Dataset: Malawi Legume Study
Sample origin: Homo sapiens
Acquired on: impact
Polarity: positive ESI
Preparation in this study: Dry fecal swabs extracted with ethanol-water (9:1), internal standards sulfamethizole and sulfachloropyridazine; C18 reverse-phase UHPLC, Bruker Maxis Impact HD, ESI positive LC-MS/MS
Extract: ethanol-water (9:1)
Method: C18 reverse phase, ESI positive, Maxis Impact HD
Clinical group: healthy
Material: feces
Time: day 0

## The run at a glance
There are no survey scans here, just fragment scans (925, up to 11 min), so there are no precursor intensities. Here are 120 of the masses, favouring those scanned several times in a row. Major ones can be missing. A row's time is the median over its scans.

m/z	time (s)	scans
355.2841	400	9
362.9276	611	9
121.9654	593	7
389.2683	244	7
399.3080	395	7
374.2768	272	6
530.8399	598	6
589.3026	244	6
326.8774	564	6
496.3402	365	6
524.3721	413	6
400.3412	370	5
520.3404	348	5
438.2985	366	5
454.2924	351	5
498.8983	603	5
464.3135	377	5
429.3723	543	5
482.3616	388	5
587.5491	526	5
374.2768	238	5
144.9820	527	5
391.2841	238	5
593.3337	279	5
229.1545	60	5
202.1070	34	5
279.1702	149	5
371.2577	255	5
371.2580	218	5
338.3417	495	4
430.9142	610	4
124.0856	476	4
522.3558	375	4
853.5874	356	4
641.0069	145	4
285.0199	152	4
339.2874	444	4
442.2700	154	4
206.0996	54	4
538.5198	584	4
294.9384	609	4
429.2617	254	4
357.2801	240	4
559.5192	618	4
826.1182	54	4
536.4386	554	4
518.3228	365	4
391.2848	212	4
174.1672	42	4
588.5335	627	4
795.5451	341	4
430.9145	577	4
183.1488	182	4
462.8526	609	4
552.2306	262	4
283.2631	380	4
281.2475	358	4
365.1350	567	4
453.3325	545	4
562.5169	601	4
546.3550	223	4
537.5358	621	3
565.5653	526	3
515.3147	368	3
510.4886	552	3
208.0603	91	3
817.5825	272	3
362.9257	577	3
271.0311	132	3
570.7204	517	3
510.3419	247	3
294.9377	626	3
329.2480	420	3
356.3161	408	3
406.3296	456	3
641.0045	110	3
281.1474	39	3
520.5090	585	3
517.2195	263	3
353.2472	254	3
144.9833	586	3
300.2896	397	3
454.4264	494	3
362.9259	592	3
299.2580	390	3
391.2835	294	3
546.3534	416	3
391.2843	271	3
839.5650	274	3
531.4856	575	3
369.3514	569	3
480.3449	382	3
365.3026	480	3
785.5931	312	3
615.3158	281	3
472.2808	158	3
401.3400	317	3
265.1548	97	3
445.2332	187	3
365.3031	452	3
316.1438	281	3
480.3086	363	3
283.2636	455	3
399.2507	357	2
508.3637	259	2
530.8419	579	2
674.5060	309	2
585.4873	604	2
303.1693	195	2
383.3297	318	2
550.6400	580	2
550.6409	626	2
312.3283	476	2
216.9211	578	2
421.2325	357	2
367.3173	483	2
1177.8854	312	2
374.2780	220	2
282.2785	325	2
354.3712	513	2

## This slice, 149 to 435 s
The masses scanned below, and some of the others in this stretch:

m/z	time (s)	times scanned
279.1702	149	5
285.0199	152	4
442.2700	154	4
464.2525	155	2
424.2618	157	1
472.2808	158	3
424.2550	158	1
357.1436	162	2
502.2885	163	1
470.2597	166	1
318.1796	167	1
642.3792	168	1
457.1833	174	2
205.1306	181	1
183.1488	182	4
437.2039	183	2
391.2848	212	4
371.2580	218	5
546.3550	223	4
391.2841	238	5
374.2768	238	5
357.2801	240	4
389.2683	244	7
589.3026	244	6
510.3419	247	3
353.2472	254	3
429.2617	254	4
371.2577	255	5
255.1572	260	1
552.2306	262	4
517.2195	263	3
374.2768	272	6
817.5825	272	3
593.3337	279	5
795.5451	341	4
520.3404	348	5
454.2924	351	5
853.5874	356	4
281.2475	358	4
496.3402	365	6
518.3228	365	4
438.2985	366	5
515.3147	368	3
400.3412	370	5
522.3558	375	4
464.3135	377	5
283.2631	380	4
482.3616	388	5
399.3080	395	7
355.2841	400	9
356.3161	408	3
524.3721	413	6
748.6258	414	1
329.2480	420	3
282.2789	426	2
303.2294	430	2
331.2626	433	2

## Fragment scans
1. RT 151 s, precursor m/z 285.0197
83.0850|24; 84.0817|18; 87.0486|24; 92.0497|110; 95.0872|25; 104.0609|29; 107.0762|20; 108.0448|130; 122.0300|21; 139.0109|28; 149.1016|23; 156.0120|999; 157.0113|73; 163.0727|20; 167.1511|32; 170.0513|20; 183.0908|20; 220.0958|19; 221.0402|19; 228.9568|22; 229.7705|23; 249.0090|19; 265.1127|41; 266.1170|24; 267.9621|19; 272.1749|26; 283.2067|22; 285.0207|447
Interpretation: [M+H]+ of C10H9ClN4O2S; best candidate, uncertain: Sulfachloropyridazine, Nc1ccc(S(=O)(=O)Nc2ccc(Cl)nn2)cc1. Estimated probability 0.52. Class: Benzene and substituted derivatives. A better scan would help confirm this.
Chance of each structure for C10H9ClN4O2S [M+H]+:
  Sulfachloropyridazine, Nc1ccc(S(=O)(=O)Nc2ccc(Cl)nn2)cc1: 52%
  Sulfaclozine, Nc1ccc(S(=O)(=O)Nc2cncc(Cl)n2)cc1: 31%
  sulfachlorpyrazine, Nc1ccc(S(=O)(=O)Nc2cnc(Cl)cn2)cc1: 3%
  not listed: 14%

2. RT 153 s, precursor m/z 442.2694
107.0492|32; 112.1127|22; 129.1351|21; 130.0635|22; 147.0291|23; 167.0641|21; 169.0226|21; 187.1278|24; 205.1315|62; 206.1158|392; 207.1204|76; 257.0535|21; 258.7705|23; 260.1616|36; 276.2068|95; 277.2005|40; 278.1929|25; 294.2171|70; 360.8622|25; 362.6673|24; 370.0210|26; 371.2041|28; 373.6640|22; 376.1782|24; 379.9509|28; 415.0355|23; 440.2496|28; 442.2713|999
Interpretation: Best ion formula, uncertain: C25H36N3O4+. A better scan would help confirm this.

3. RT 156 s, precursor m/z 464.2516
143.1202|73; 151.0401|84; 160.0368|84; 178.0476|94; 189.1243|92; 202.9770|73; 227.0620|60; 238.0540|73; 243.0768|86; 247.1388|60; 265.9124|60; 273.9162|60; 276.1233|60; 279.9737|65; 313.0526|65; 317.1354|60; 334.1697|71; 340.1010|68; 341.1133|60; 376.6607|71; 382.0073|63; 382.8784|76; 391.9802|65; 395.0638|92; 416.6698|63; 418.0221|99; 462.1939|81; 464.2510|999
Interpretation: Best ion formula, uncertain: C25H35N3NaO4+. Another ion of the same compound would help confirm this.

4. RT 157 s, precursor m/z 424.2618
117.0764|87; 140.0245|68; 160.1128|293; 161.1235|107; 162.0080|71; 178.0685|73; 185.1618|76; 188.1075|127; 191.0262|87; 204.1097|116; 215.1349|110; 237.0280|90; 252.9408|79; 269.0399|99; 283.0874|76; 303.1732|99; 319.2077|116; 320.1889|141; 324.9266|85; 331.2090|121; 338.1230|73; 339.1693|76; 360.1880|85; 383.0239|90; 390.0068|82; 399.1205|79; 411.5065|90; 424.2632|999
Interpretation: Best ion formula, uncertain: C25H34N3O3+. Another ion of the same compound would help confirm this.

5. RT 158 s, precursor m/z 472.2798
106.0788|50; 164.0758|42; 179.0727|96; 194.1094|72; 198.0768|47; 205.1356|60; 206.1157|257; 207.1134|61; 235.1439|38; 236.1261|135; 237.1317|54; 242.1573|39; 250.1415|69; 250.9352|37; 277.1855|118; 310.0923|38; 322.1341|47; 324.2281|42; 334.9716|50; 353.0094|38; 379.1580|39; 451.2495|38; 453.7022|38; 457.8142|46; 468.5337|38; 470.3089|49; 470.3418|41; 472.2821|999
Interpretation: Likely formula C26H37N3O5 ([M+H]+, ion C26H38N3O5+). Estimated probability 0.87. Class: Phenols. A better scan would help confirm this.

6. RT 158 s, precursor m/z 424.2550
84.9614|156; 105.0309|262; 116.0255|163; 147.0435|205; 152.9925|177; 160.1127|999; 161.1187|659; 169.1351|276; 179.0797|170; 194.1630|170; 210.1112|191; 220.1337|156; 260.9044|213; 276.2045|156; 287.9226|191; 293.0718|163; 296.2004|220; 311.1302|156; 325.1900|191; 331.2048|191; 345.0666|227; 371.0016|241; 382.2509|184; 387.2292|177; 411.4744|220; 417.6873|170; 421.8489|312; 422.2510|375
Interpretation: Fragments with one fitting formula: 160.1127 C11H14N+. No confident formula. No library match.

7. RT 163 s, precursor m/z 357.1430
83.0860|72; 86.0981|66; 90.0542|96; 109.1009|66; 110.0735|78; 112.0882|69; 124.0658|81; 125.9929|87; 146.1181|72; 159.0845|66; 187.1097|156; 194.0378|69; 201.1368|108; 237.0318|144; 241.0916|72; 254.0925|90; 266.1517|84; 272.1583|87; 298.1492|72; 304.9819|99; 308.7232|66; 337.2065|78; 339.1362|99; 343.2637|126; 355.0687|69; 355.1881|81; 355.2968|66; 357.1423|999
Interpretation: Best ion formula, uncertain: C19H21N2O5+. A better scan would help confirm this.

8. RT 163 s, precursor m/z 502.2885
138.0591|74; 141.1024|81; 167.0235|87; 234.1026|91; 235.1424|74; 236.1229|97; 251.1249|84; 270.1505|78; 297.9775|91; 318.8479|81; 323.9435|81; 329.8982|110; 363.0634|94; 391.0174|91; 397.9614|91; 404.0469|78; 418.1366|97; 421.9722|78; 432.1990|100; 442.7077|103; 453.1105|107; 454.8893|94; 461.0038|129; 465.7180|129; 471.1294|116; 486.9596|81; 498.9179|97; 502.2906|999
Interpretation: Best ion formula, uncertain: C27H40N3O6+. A better scan would help confirm this.

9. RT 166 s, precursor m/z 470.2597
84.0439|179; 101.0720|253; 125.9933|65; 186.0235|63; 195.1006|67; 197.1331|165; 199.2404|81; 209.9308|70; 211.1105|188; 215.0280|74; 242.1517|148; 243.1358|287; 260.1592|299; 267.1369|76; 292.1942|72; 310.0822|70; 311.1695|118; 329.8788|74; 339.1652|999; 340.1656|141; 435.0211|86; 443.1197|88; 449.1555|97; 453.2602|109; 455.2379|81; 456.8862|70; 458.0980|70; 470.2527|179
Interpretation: Best ion formula, uncertain: C21H36N5O7+. A better scan would help confirm this. Estimated probability 0.76.

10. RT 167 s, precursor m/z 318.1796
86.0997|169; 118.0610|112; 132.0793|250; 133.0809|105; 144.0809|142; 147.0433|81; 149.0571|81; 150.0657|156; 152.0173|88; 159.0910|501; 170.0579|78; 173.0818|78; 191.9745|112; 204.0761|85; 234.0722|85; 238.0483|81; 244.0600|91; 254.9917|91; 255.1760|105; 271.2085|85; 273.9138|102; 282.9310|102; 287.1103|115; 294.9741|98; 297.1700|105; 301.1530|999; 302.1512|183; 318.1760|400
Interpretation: Losses from the precursor: NH3 to 301.1530. Assigned ions: 301.1530 C17H21N2O3+, 159.0910 C10H11N2+. Likely formula C17H23N3O3 ([M+H]+, ion C17H24N3O3+). Estimated probability 0.71.

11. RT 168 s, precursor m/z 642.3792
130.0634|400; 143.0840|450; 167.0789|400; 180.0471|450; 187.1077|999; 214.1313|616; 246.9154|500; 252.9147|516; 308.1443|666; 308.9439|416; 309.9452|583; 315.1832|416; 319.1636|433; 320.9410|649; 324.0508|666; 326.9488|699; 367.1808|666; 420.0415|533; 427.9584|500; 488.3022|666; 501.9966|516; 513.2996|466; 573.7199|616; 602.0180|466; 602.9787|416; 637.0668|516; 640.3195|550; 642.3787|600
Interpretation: Best ion formula, uncertain: C29H52N7O9+. A better scan would help confirm this.

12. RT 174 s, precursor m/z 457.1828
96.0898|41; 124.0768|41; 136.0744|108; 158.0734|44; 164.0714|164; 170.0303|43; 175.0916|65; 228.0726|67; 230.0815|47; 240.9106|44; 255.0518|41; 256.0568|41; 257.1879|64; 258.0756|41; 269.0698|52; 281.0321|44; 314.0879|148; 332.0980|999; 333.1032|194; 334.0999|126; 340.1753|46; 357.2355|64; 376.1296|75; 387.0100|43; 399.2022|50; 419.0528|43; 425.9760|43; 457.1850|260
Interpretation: No confident formula. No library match.

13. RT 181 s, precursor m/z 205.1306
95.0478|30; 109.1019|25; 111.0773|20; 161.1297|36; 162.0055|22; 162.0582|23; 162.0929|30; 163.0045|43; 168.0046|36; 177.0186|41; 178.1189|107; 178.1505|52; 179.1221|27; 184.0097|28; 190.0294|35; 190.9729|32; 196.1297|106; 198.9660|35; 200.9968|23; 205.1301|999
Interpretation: Losses from the precursor: HCN to 178.1189. The ion is C10H18N2NaO+. A better scan would help confirm this.

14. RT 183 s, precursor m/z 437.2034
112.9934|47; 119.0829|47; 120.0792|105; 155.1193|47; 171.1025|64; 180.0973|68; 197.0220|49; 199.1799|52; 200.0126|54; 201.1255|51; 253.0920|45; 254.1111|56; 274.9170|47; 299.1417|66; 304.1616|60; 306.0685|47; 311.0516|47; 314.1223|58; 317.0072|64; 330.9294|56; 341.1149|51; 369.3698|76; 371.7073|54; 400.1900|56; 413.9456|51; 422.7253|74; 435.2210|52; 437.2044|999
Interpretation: Best ion formula, uncertain: C23H30N2NaO5+. A better scan would help confirm this.

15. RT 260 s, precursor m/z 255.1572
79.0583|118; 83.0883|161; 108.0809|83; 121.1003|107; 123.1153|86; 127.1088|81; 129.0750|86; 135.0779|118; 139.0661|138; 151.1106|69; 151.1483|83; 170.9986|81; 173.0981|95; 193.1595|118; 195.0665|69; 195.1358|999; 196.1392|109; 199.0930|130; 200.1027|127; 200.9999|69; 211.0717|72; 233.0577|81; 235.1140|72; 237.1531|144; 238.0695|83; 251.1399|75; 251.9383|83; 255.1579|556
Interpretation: Fragments: 199.0930 C8H16NaO4+, 195.1358 C10H20NaO2+. The ion is C12H24NaO4+. Estimated probability 0.93.

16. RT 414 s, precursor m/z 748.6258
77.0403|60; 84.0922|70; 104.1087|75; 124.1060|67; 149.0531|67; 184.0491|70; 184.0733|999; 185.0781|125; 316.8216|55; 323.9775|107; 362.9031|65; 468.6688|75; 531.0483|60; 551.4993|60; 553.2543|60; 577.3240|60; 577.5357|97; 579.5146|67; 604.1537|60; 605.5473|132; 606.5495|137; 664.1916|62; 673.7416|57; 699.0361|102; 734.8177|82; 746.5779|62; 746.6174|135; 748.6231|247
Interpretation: Fragment formulas: 579.5146 C33H72O5P+, 577.5357 C34H74O4P+, 551.4993 C35H67O4+, 184.0733 C5H15NO4P+. [M+H]+ of PC O-34:0, C42H86NO7P (rule-based lipid annotation).

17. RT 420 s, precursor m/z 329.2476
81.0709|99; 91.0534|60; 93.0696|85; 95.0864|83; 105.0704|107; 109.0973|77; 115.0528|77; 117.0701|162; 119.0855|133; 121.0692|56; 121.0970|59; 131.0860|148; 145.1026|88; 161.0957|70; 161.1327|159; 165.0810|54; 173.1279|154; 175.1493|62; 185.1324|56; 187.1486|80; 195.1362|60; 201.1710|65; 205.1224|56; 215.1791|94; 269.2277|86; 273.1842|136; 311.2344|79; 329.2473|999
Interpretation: Assigned product ions: 161.1327 C12H17+, 131.0860 C10H11+, 117.0701 C9H9+. The ion is C22H33O2+. Estimated probability 1.00.

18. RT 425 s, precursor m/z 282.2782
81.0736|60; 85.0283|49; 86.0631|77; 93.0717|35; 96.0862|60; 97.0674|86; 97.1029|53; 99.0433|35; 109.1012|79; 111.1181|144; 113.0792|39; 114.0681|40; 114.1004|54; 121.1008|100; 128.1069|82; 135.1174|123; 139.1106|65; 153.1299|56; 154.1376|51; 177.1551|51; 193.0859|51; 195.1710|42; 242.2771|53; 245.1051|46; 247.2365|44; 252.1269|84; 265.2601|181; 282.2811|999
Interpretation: Fragment formulas: 135.1174 C10H15+, 111.1181 C8H15+. Best ion formula, uncertain: C18H36NO+.

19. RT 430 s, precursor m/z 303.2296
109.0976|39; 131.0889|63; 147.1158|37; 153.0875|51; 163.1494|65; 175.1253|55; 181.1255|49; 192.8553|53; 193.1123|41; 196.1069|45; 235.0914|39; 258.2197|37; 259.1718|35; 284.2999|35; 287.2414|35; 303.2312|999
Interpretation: Best ion formula, uncertain: C20H31O2+. A better scan would help confirm this.

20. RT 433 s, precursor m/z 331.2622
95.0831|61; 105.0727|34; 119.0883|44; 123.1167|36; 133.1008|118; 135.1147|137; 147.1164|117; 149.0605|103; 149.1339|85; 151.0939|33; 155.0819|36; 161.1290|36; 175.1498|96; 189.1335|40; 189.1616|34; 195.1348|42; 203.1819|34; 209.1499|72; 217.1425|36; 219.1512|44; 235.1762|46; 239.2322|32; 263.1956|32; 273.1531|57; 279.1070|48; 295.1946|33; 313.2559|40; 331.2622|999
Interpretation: Fragment formulas: 147.1164 C11H15+, 133.1008 C10H13+. Likely formula C22H34O2 ([M+H]+, ion C22H35O2+).

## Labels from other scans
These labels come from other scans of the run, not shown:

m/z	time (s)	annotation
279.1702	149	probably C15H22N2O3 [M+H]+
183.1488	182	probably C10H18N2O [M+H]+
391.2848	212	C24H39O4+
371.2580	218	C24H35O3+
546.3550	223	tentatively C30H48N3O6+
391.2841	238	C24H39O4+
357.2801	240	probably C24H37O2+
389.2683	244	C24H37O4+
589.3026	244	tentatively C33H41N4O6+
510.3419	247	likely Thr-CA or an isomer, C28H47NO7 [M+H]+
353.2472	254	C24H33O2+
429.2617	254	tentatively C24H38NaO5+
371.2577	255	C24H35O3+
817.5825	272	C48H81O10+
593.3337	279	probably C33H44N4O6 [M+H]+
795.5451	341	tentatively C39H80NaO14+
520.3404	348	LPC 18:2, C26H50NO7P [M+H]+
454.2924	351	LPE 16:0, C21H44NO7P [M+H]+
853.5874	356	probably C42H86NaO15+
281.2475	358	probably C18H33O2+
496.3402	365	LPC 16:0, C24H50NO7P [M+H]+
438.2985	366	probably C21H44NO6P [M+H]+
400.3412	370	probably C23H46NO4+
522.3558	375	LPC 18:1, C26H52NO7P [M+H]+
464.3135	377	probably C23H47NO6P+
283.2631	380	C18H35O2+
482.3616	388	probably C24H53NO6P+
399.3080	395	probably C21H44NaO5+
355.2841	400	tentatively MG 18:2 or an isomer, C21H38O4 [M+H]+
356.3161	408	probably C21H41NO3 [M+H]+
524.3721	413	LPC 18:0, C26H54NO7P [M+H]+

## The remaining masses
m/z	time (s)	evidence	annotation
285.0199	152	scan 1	tentatively Sulfachloropyridazine, C10H9ClN4O2S [M+H]+, often an added standard
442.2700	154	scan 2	tentatively C25H36N3O4+
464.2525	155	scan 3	tentatively C25H35N3NaO4+
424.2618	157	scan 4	tentatively C25H34N3O3+
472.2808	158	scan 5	probably C26H37N3O5 [M+H]+
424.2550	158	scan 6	unknown
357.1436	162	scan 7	tentatively C19H21N2O5+
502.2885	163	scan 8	tentatively C27H40N3O6+
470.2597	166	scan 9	tentatively C21H36N5O7+
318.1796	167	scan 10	probably C17H23N3O3 [M+H]+
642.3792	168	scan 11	tentatively C29H52N7O9+
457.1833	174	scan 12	unknown
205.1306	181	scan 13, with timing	probably [M+Na]+ of the molecule that gives 183.1488 (C10H18N2O)
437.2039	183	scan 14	tentatively C23H30N2NaO5+
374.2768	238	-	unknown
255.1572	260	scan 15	C12H24NaO4+
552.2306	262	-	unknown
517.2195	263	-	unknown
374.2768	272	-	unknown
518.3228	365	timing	probably [M+Na]+ of the molecule that gives 496.3402 (LPC 16:0)
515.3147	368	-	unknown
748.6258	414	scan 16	PC O-34:0, C42H86NO7P [M+H]+
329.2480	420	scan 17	C22H33O2+
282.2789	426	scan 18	tentatively C18H36NO+
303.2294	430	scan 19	tentatively C20H31O2+
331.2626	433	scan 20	probably C22H34O2 [M+H]+

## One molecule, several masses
- At 182 s, 2 masses probably come from one molecule, C10H18N2O: 183.1488 [M+H]+ and 205.1306 [M+Na]+.
- At 365 s, 2 masses probably come from one molecule, LPC 16:0 (C24H50NO7P): 496.3402 [M+H]+ and 518.3228 [M+Na]+.